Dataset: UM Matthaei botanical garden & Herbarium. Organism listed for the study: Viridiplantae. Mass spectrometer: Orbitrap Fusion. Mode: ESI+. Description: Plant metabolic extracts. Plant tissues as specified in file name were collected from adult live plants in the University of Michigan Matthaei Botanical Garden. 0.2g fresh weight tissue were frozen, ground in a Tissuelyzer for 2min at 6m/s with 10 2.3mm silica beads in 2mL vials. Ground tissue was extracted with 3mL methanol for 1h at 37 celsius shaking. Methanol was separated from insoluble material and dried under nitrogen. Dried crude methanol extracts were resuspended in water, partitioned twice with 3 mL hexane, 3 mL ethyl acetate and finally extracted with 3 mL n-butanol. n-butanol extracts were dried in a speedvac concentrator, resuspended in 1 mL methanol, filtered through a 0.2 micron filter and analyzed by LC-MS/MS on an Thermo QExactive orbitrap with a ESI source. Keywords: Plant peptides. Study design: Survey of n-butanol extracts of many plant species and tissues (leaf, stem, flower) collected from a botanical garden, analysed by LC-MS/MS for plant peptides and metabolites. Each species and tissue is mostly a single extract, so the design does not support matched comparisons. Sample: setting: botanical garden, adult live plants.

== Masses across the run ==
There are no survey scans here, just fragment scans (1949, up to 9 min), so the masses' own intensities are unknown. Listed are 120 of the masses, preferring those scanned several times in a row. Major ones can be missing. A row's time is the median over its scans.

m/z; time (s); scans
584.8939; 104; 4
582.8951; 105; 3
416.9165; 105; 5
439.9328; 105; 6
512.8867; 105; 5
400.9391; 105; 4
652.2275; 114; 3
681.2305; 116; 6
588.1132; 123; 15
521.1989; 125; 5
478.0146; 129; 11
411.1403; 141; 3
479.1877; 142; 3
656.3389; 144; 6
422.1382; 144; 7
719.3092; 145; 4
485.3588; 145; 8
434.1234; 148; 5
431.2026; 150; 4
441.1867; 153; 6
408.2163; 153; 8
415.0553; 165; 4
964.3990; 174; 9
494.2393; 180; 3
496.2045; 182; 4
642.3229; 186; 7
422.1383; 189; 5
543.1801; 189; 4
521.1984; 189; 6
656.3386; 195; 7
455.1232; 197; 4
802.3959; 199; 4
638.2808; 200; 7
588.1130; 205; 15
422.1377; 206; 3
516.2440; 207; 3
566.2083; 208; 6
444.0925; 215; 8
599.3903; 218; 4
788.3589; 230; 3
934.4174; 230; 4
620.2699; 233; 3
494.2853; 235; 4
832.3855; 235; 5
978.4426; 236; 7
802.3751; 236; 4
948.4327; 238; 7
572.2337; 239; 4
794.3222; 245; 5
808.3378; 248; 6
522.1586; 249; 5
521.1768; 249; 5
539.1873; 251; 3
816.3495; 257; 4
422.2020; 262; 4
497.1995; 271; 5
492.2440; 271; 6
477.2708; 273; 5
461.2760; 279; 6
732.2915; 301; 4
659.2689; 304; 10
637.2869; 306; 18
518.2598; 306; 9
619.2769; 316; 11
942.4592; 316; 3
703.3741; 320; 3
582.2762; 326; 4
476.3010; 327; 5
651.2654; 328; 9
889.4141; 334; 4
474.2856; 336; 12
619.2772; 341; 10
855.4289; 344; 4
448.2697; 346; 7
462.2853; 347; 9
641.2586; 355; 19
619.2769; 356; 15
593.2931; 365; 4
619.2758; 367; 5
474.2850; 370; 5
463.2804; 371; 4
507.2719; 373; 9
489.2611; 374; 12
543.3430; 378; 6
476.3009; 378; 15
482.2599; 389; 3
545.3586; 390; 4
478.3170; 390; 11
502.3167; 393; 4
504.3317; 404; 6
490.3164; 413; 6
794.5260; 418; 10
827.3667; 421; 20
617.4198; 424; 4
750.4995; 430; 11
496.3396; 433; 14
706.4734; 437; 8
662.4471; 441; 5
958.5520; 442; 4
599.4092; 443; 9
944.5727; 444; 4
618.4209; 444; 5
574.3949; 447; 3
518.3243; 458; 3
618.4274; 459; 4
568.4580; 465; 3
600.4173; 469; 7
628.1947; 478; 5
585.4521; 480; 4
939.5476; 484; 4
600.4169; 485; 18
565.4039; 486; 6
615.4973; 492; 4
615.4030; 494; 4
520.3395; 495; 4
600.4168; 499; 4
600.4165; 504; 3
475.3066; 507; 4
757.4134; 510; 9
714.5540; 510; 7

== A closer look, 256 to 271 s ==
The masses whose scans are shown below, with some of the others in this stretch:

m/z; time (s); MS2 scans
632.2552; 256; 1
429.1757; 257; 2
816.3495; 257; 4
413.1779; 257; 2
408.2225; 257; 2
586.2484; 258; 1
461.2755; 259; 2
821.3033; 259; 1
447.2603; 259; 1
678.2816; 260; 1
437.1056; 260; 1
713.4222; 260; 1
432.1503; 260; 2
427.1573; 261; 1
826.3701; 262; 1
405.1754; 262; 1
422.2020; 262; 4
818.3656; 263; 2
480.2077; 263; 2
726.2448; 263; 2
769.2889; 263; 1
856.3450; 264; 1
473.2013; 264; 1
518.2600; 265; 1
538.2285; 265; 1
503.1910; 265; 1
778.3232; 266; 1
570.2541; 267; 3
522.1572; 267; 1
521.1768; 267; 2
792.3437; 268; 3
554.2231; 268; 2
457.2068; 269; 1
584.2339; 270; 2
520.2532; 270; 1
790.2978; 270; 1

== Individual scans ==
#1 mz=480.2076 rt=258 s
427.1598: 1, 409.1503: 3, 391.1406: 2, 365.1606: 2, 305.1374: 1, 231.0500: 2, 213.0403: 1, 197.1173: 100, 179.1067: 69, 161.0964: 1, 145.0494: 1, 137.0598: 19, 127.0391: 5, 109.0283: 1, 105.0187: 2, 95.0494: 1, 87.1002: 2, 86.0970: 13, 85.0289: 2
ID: Composition C20H34NO12+; not identified further.
Fragment ions:
- 127.0391 = C6H7O3+
- 137.0598 = C8H9O2+
- 179.1067 = C11H15O2+
- 197.1173 = C11H17O3+

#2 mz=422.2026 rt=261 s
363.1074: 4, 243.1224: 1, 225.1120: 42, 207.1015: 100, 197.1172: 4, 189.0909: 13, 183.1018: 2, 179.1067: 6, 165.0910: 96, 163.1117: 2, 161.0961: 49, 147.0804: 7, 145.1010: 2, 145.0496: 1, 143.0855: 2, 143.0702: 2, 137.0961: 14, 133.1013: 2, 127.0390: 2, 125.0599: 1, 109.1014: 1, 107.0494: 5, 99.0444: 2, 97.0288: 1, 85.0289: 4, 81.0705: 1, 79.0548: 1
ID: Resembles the [M+NH4]+ spectrum of a known compound (CC1=C(COC2OC(CO)C(O)C(O)C2O)C(C(CO)C(=O)O)CC1, m/z 380.1915); the precursor differs by +C2H2O. Likely C18H28O10, observed as [M+NH4]+. The scaffold is a hypothesis.
Fragment ions:
- 79.0548 = C6H7+
- 97.0288 = C5H5O2+
- 109.1014 = C8H13+
- 137.0961 = C9H13O+
- 147.0804 = C10H11O+
- 161.0961 = C11H13O+
- 163.1117 = C11H15O+
- 165.0910 = C10H13O2+
- 179.1067 = C11H15O2+
- 183.1018 = C10H15O3+
- 189.0909 = C12H13O2+
- 207.1015 = C12H15O3+
- 225.1120 = C12H17O4+ (loss of C6H15NO6)

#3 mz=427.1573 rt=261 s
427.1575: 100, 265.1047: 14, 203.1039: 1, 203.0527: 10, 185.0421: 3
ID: Elutes with scan 2, and together they fit one molecule, C18H28O10, as [M+NH4]+ there and [M+Na]+ here. The ion is then C18H28NaO10+.
Fragment ions:
- 185.0421 = C6H10NaO5+
- 203.0527 = C6H12NaO6+
- 203.1039 = C11H16NaO2+
- 265.1047 = C12H18NaO5+ (loss of C6H10O5)
- 427.1575 = precursor
Ranked candidates for C18H28O10 [M+Na]+:
- CC(=CC=CCC(C)C(CC(=O)O)OC1OC(CO)C(O)C(O)C1O)C(=O)O, p=10%
- COc1cc(C(O)C(C)OC2OC(CO)C(O)C(O)C2O)cc(OC)c1OC, p=4%
- other, p=86%

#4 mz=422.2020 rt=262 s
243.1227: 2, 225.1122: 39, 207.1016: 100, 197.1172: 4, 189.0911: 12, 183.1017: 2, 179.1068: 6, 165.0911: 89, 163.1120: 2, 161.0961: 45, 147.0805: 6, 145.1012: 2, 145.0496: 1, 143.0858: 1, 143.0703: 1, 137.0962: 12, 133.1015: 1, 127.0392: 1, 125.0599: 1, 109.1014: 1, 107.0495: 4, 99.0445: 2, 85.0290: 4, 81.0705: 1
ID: Likely formula C18H28O10 ([M+NH4]+, ion C18H32NO10+).
Fragment ions:
- 107.0495 = C7H7O+
- 137.0962 = C9H13O+
- 147.0805 = C10H11O+
- 161.0961 = C11H13O+
- 165.0911 = C10H13O2+
- 179.1068 = C11H15O2+
- 189.0911 = C12H13O2+
- 207.1016 = C12H15O3+
- 225.1122 = C12H17O4+ (loss of C6H15NO6)
Ranked candidates for C18H28O10 [M+NH4]+:
- CC(=CC=CCC(C)C(O)CC(=O)O)C(=O)OC1OC(CO)C(O)C(O)C1O, p=6%
- CC(=CC=CCC(C)C(CC(=O)O)OC1OC(CO)C(O)C(O)C1O)C(=O)O, p=4%
- other, p=90%

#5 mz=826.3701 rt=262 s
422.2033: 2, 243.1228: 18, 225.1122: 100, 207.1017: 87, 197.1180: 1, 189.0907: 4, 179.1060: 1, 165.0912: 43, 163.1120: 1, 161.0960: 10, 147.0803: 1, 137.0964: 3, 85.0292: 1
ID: Elutes with scan 2, and the two masses fit one molecule, C18H28O10, as [M+NH4]+ there and [2M+NH4]+ here. That would make the ion C36H60NO20+.
Fragment ions:
- 161.0960 = C11H13O+
- 165.0912 = C10H13O2+
- 207.1017 = C12H15O3+
- 225.1122 = C12H17O4+
- 243.1228 = C12H19O5+

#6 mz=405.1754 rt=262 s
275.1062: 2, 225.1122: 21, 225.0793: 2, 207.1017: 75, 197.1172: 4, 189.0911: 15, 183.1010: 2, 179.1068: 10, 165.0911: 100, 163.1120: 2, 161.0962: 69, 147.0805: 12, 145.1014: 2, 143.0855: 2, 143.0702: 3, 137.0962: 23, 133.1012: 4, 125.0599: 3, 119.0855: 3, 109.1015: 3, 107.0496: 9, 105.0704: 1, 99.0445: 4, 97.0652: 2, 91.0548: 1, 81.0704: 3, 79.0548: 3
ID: Elutes with scan 2, and the two masses fit one molecule, C18H28O10, as [M+NH4]+ there and [M+H]+ here. So this ion is probably C18H29O10+.
Fragment ions:
- 99.0445 = C5H7O2+
- 107.0496 = C7H7O+
- 137.0962 = C9H13O+
- 147.0805 = C10H11O+
- 161.0962 = C11H13O+
- 165.0911 = C10H13O2+
- 179.1068 = C11H15O2+
- 189.0911 = C12H13O2+
- 197.1172 = C11H17O3+
- 207.1017 = C12H15O3+ (loss of C6H14O7)
- 225.1122 = C12H17O4+ (loss of C6H12O6)

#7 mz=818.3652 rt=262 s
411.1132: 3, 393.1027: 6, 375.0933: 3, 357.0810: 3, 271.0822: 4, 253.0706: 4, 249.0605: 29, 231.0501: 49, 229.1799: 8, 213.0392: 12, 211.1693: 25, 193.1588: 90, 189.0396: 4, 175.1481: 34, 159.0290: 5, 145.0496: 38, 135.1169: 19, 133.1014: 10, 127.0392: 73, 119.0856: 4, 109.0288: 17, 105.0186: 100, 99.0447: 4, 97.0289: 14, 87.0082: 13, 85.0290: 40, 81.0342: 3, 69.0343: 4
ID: Ion formula probably C34H60NO21+.
Fragment ions:
- 85.0290 = C4H5O2+
- 87.0082 = C3H3O3+
- 97.0289 = C5H5O2+
- 99.0447 = C5H7O2+
- 105.0186 = C3H5O4+
- 109.0288 = C6H5O2+
- 127.0392 = C6H7O3+
- 133.1014 = C10H13+
- 135.1169 = C10H15+
- 145.0496 = C6H9O4+
- 159.0290 = C6H7O5+
- 175.1481 = C13H19+
- 189.0396 = C7H9O6+
- 193.1588 = C13H21O+
- 211.1693 = C13H23O2+
- 213.0392 = C9H9O6+
- 229.1799 = C13H25O3+
- 231.0501 = C9H11O7+
- 249.0605 = C9H13O8+
- 271.0822 = C12H15O7+
- 393.1027 = C15H21O12+

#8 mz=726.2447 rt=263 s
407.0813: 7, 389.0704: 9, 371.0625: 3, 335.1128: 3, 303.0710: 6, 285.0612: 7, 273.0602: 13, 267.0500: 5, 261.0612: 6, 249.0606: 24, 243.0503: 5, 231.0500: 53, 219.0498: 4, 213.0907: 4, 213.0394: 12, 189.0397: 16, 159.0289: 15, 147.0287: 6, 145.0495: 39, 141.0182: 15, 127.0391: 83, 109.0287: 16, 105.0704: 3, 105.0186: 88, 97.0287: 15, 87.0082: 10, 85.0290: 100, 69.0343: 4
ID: Likely formula C29H40O20 ([M+NH4]+, ion C29H44NO20+). Likely class: Organooxygen compounds.
Fragment ions:
- 69.0343 = C4H5O+
- 85.0290 = C4H5O2+
- 87.0082 = C3H3O3+
- 97.0287 = C5H5O2+
- 105.0186 = C3H5O4+
- 109.0287 = C6H5O2+
- 127.0391 = C6H7O3+
- 141.0182 = C6H5O4+
- 145.0495 = C6H9O4+
- 147.0287 = C5H7O5+
- 159.0289 = C6H7O5+
- 189.0397 = C7H9O6+
- 213.0394 = C9H9O6+
- 231.0500 = C9H11O7+
- 243.0503 = C10H11O7+
- 249.0606 = C9H13O8+
- 261.0612 = C10H13O8+
- 267.0500 = C12H11O7+
- 273.0602 = C11H13O8+
- 285.0612 = C12H13O8+
- 303.0710 = C12H15O9+

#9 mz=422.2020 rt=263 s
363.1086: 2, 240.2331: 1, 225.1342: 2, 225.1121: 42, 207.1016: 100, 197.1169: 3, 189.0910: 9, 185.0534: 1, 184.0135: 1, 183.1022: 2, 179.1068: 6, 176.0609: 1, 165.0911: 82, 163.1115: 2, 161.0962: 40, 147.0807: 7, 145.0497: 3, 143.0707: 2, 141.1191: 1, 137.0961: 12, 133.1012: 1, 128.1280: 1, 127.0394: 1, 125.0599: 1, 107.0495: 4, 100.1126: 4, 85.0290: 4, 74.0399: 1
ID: Likely formula C18H28O10 ([M+NH4]+, ion C18H32NO10+).
Fragment ions:
- 85.0290 = C4H5O2+
- 107.0495 = C7H7O+
- 137.0961 = C9H13O+
- 147.0807 = C10H11O+
- 161.0962 = C11H13O+
- 165.0911 = C10H13O2+
- 179.1068 = C11H15O2+
- 189.0910 = C12H13O2+
- 207.1016 = C12H15O3+
- 225.1121 = C12H17O4+ (loss of C6H15NO6)
Ranked candidates for C18H28O10 [M+NH4]+:
- CC(=CC=CCC(C)C(O)CC(=O)O)C(=O)OC1OC(CO)C(O)C(O)C1O, p=6%
- CC(=CC=CCC(C)C(CC(=O)O)OC1OC(CO)C(O)C(O)C1O)C(=O)O, p=4%
- other, p=90%

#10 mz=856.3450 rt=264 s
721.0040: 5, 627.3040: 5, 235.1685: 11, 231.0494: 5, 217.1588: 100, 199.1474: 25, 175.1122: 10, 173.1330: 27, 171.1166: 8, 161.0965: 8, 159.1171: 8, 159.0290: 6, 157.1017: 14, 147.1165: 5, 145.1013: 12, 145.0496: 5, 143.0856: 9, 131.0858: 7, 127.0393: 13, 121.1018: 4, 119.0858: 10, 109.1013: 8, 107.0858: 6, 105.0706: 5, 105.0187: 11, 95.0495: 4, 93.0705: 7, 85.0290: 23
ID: Fragments with one fitting formula: 173.1330 C13H17+, 171.1166 C13H15+, 159.1171 C12H15+, 159.0290 C6H7O5+, 157.1017 C12H13+, 145.1013 C11H13+, 145.0496 C6H9O4+, 143.0856 C11H11+, 131.0858 C10H11+, 127.0393 C6H7O3+, 119.0858 C9H11+, 109.1013 C8H13+, 107.0858 C8H11+, 105.0187 C3H5O4+, 85.0290 C4H5O2+.

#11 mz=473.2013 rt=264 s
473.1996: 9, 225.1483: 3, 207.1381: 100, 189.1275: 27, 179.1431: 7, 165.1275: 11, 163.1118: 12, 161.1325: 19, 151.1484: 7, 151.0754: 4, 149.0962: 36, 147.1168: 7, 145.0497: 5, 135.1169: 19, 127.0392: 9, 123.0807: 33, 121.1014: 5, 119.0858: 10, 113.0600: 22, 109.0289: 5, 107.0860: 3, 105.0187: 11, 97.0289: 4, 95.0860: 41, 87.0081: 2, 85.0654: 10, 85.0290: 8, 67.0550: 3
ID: Composition C22H33O11+; not identified further.
Fragment ions:
- 85.0290 = C4H5O2+
- 85.0654 = C5H9O+
- 95.0860 = C7H11+
- 97.0289 = C5H5O2+
- 105.0187 = C3H5O4+
- 109.0289 = C6H5O2+
- 113.0600 = C6H9O2+
- 119.0858 = C9H11+
- 121.1014 = C9H13+
- 123.0807 = C8H11O+
- 127.0392 = C6H7O3+
- 135.1169 = C10H15+
- 145.0497 = C6H9O4+
- 147.1168 = C11H15+
- 149.0962 = C10H13O+
- 151.1484 = C11H19+
- 161.1325 = C12H17+
- 163.1118 = C11H15O+
- 165.1275 = C11H17O+
- 179.1431 = C12H19O+
- 189.1275 = C13H17O+
- 207.1381 = C13H19O2+
- 473.1996 = precursor

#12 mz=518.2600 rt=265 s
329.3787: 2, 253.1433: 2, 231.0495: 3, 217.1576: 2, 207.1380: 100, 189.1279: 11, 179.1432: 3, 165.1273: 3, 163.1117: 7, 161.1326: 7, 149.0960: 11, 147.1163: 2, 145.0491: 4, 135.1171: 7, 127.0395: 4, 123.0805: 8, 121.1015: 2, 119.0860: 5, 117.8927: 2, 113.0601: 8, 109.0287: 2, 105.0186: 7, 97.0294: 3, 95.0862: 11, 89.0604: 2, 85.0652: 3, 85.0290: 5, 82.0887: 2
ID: Likely formula C24H36O11 ([M+NH4]+, ion C24H40NO11+).
Fragment ions:
- 85.0290 = C4H5O2+
- 95.0862 = C7H11+
- 105.0186 = C3H5O4+
- 113.0601 = C6H9O2+
- 119.0860 = C9H11+
- 123.0805 = C8H11O+
- 127.0395 = C6H7O3+
- 135.1171 = C10H15+
- 149.0960 = C10H13O+
- 161.1326 = C12H17+
- 163.1117 = C11H15O+
- 189.1279 = C13H17O+
- 207.1380 = C13H19O2+

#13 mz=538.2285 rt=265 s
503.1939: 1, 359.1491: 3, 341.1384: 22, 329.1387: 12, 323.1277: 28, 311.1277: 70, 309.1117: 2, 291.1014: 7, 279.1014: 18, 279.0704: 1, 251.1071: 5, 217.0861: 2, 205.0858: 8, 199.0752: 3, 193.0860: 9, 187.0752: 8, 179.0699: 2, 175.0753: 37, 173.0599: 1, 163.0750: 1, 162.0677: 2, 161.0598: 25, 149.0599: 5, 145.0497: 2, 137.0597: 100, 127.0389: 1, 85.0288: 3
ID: Level 3: C26H32O11 | [M+NH4]+ | Dehydrodiconiferyl alcohol 4-O-beta-D-glucopyranoside or isomer | COc1cc(C2Oc3c(OC)cc(C=CCO)cc3C2CO)ccc1OC1OC(CO)C(O)C(O)C1O.
Fragment ions:
- 85.0288 = C4H5O2+
- 137.0597 = C8H9O2+
- 149.0599 = C9H9O2+
- 161.0598 = C10H9O2+
- 173.0599 = C11H9O2+
- 175.0753 = C11H11O2+
- 187.0752 = C12H11O2+
- 193.0860 = C11H13O3+
- 199.0752 = C13H11O2+
- 205.0858 = C12H13O3+
- 217.0861 = C13H13O3+
- 251.1071 = C17H15O2+
- 279.1014 = C18H15O3+
- 291.1014 = C19H15O3+
- 311.1277 = C19H19O4+
- 329.1387 = C19H21O5+
- 341.1384 = C20H21O5+ (loss of C6H15NO6)
- 359.1491 = C20H23O6+ (loss of C6H13NO5)

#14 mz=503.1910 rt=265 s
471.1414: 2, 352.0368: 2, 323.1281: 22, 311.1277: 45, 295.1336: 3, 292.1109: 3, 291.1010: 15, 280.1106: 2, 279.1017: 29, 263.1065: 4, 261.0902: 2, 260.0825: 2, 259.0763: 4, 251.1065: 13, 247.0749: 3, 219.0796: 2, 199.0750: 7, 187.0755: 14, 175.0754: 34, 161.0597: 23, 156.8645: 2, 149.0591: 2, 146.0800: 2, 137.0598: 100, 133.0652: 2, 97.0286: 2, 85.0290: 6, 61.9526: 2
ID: Elutes with scan 13, and the two masses fit one molecule, C26H32O11, as [M+NH4]+ there and [M+H-H2O]+ here. So this ion is probably C26H31O10+.
Fragment ions:
- 85.0290 = C4H5O2+
- 137.0598 = C8H9O2+
- 161.0597 = C10H9O2+
- 175.0754 = C11H11O2+
- 187.0755 = C12H11O2+
- 199.0750 = C13H11O2+
- 251.1065 = C17H15O2+
- 279.1017 = C18H15O3+
- 311.1277 = C19H19O4+ (loss of C7H12O6)
- 323.1281 = C20H19O4+ (loss of C6H12O6)

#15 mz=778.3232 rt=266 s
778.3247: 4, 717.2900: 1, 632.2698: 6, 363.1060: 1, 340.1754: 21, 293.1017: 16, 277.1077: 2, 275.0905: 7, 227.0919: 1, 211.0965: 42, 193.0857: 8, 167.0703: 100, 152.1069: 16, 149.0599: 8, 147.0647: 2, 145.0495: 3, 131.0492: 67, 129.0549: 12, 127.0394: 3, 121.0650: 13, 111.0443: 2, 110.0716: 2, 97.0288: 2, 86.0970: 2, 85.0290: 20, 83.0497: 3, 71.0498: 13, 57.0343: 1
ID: Fragments with one fitting formula: 152.1069 C9H14NO+, 129.0549 C6H9O3+, 121.0650 C8H9O+, 85.0290 C4H5O2+.

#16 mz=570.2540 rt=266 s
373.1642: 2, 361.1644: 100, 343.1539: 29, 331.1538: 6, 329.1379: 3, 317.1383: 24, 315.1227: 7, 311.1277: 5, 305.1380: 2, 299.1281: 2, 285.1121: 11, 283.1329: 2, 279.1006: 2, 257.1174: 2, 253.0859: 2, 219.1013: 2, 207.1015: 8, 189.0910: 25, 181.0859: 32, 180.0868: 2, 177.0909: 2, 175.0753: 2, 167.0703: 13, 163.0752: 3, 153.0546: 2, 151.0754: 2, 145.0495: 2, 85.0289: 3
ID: Tentatively COc1cc(C2Oc3c(OC)cc(CCCO)cc3C2COC2OC(CO)C(O)C(O)C2O)cc(OC)c1O or a related isomer (C27H36O12, [M+NH4]+).
Fragment ions:
- 167.0703 = C9H11O3+
- 181.0859 = C10H13O3+
- 189.0910 = C12H13O2+
- 207.1015 = C12H15O3+
- 285.1121 = C17H17O4+
- 311.1277 = C19H19O4+
- 315.1227 = C18H19O5+
- 317.1383 = C18H21O5+
- 331.1538 = C19H23O5+
- 343.1539 = C20H23O5+
- 361.1644 = C20H25O6+

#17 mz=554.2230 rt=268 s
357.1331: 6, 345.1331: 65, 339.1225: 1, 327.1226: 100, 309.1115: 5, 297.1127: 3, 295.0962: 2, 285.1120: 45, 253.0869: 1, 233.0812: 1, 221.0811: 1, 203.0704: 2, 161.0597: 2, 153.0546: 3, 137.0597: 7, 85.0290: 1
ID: Likely formula C26H32O12 ([M+NH4]+, ion C26H36NO12+).
Fragment ions:
- 137.0597 = C8H9O2+
- 285.1120 = C17H17O4+
- 327.1226 = C19H19O5+
- 345.1331 = C19H21O6+
- 357.1331 = C20H21O6+ (loss of C6H15NO6)

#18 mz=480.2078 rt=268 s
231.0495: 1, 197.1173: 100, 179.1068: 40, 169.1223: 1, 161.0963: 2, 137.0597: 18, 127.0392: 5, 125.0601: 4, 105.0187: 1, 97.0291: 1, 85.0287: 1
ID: Likely formula C20H30O12 ([M+NH4]+, ion C20H34NO12+).
Fragment ions:
- 125.0601 = C7H9O2+
- 127.0392 = C6H7O3+
- 137.0597 = C8H9O2+
- 179.1068 = C11H15O2+
- 197.1173 = C11H17O3+

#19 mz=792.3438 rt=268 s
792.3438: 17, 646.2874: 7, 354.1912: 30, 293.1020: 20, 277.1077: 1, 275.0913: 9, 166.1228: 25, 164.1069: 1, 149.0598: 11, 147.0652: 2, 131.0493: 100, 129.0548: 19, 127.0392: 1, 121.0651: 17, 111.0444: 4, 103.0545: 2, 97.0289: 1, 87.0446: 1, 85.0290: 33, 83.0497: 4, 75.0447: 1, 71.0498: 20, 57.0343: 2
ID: Fragments with one fitting formula: 166.1228 C10H16NO+, 129.0548 C6H9O3+, 121.0651 C8H9O+, 85.0290 C4H5O2+.

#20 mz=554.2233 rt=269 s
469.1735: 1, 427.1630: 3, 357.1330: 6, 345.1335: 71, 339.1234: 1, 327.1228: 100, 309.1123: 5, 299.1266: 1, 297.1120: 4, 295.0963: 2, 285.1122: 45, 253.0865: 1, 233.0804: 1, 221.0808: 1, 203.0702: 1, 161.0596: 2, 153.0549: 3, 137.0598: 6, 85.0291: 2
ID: Likely formula C26H32O12 ([M+NH4]+, ion C26H36NO12+). Likely class: 2-arylbenzofuran flavonoids.
Fragment ions:
- 137.0598 = C8H9O2+
- 285.1122 = C17H17O4+
- 327.1228 = C19H19O5+
- 345.1335 = C19H21O6+
- 357.1330 = C20H21O6+ (loss of C6H15NO6)

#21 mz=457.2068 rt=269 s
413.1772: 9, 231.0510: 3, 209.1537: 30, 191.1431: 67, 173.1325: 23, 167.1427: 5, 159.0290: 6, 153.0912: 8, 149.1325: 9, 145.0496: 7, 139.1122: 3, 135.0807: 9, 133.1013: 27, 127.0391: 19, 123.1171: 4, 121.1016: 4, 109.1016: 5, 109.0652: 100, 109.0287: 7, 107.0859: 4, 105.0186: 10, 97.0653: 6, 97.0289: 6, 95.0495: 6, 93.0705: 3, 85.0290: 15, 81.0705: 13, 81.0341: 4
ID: Likely formula C22H32O10 ([M+H]+, ion C22H33O10+).
Fragment ions:
- 81.0705 = C6H9+
- 85.0290 = C4H5O2+
- 95.0495 = C6H7O+
- 97.0289 = C5H5O2+
- 97.0653 = C6H9O+
- 105.0186 = C3H5O4+
- 109.0287 = C6H5O2+
- 109.0652 = C7H9O+
- 109.1016 = C8H13+
- 121.1016 = C9H13+
- 123.1171 = C9H15+
- 127.0391 = C6H7O3+
- 133.1013 = C10H13+
- 135.0807 = C9H11O+
- 145.0496 = C6H9O4+
- 149.1325 = C11H17+
- 153.0912 = C9H13O2+
- 159.0290 = C6H7O5+
- 167.1427 = C11H19O+
- 173.1325 = C13H17+
- 191.1431 = C13H19O+
- 209.1537 = C13H21O2+
Ranked candidates for C22H32O10 [M+H]+:
- CC1=CC(=O)CC(C)(C)C1C=CC(C)OC1OC(COC(=O)CC(=O)O)C(O)C(O)C1O (in silico), p=8%
- CC(=O)C=CC1=C(C)CC(OC2OC(COC(=O)CC(=O)O)C(O)C(O)C2O)CC1(C)C (in silico), p=4%
- other, p=88%

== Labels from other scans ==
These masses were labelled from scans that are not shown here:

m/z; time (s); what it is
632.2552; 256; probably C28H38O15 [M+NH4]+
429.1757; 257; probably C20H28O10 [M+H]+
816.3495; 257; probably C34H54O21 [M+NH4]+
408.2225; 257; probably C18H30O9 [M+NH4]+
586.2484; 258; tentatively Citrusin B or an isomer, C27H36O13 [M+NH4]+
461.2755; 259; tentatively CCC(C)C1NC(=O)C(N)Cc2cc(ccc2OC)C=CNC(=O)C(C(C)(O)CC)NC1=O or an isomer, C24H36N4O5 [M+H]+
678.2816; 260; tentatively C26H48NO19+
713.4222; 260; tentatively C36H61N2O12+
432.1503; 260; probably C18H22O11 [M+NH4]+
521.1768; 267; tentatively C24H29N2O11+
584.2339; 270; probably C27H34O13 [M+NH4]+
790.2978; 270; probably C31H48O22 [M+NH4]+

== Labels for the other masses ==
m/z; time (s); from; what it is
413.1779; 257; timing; probably [M+Na]+ of the molecule that gives 408.2225 (C18H30O9)
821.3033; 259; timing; probably [M+Na]+ of the molecule that gives 816.3495 (C34H54O21)
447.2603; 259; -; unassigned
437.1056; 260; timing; probably [M+Na]+ of the molecule that gives 432.1503 (C18H22O11)
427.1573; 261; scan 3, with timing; probably [M+Na]+ of the molecule that gives 405.1754 (C18H28O10)
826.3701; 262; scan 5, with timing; probably [2M+NH4]+ of the molecule that gives 405.1754 (C18H28O10)
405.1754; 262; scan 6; probably C18H28O10 [M+H]+
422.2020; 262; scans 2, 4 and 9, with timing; probably [M+NH4]+ of the molecule that gives 405.1754 (C18H28O10)
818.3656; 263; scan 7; tentatively C34H60NO21+
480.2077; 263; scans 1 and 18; probably C20H30O12 [M+NH4]+
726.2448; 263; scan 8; probably C29H40O20 [M+NH4]+
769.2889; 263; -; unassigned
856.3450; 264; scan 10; unassigned
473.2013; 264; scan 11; C22H33O11+
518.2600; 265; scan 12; probably C24H36O11 [M+NH4]+
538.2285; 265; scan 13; tentatively Dehydrodiconiferyl alcohol 4-O-beta-D-glucopyranoside or an isomer, C26H32O11 [M+NH4]+
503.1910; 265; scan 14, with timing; probably [M+H-H2O]+ of the molecule that gives 538.2285 (C26H32O11)
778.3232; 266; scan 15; unassigned
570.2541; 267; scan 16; tentatively COc1cc(C2Oc3c(OC)cc(CCCO)cc3C2COC2OC(CO)C(O)C(O)C2O)cc(OC)c1O or an isomer, C27H36O12 [M+NH4]+
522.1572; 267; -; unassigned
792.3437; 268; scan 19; unassigned
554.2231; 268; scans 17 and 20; probably C26H32O12 [M+NH4]+
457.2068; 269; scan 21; probably C22H32O10 [M+H]+
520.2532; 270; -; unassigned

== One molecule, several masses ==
- At 257 s, 2 masses probably come from one molecule, C34H54O21: 816.3495 [M+NH4]+ and 821.3033 [M+Na]+.
- At 257 s, 2 masses probably come from one molecule, C18H30O9: 408.2225 [M+NH4]+ and 413.1779 [M+Na]+.
- At 260 s, 2 masses probably come from one molecule, C18H22O11: 432.1503 [M+NH4]+ and 437.1056 [M+Na]+.
- At 262 s, 4 masses probably come from one molecule, C18H28O10: 405.1754 [M+H]+, 427.1573 [M+Na]+, 422.2020 [M+NH4]+ and 826.3701 [2M+NH4]+.
- At 265 s, 2 masses probably come from one molecule, tentatively Dehydrodiconiferyl alcohol 4-O-beta-D-glucopyranoside or an isomer (C26H32O11): 538.2285 [M+NH4]+ and 503.1910 [M+H-H2O]+.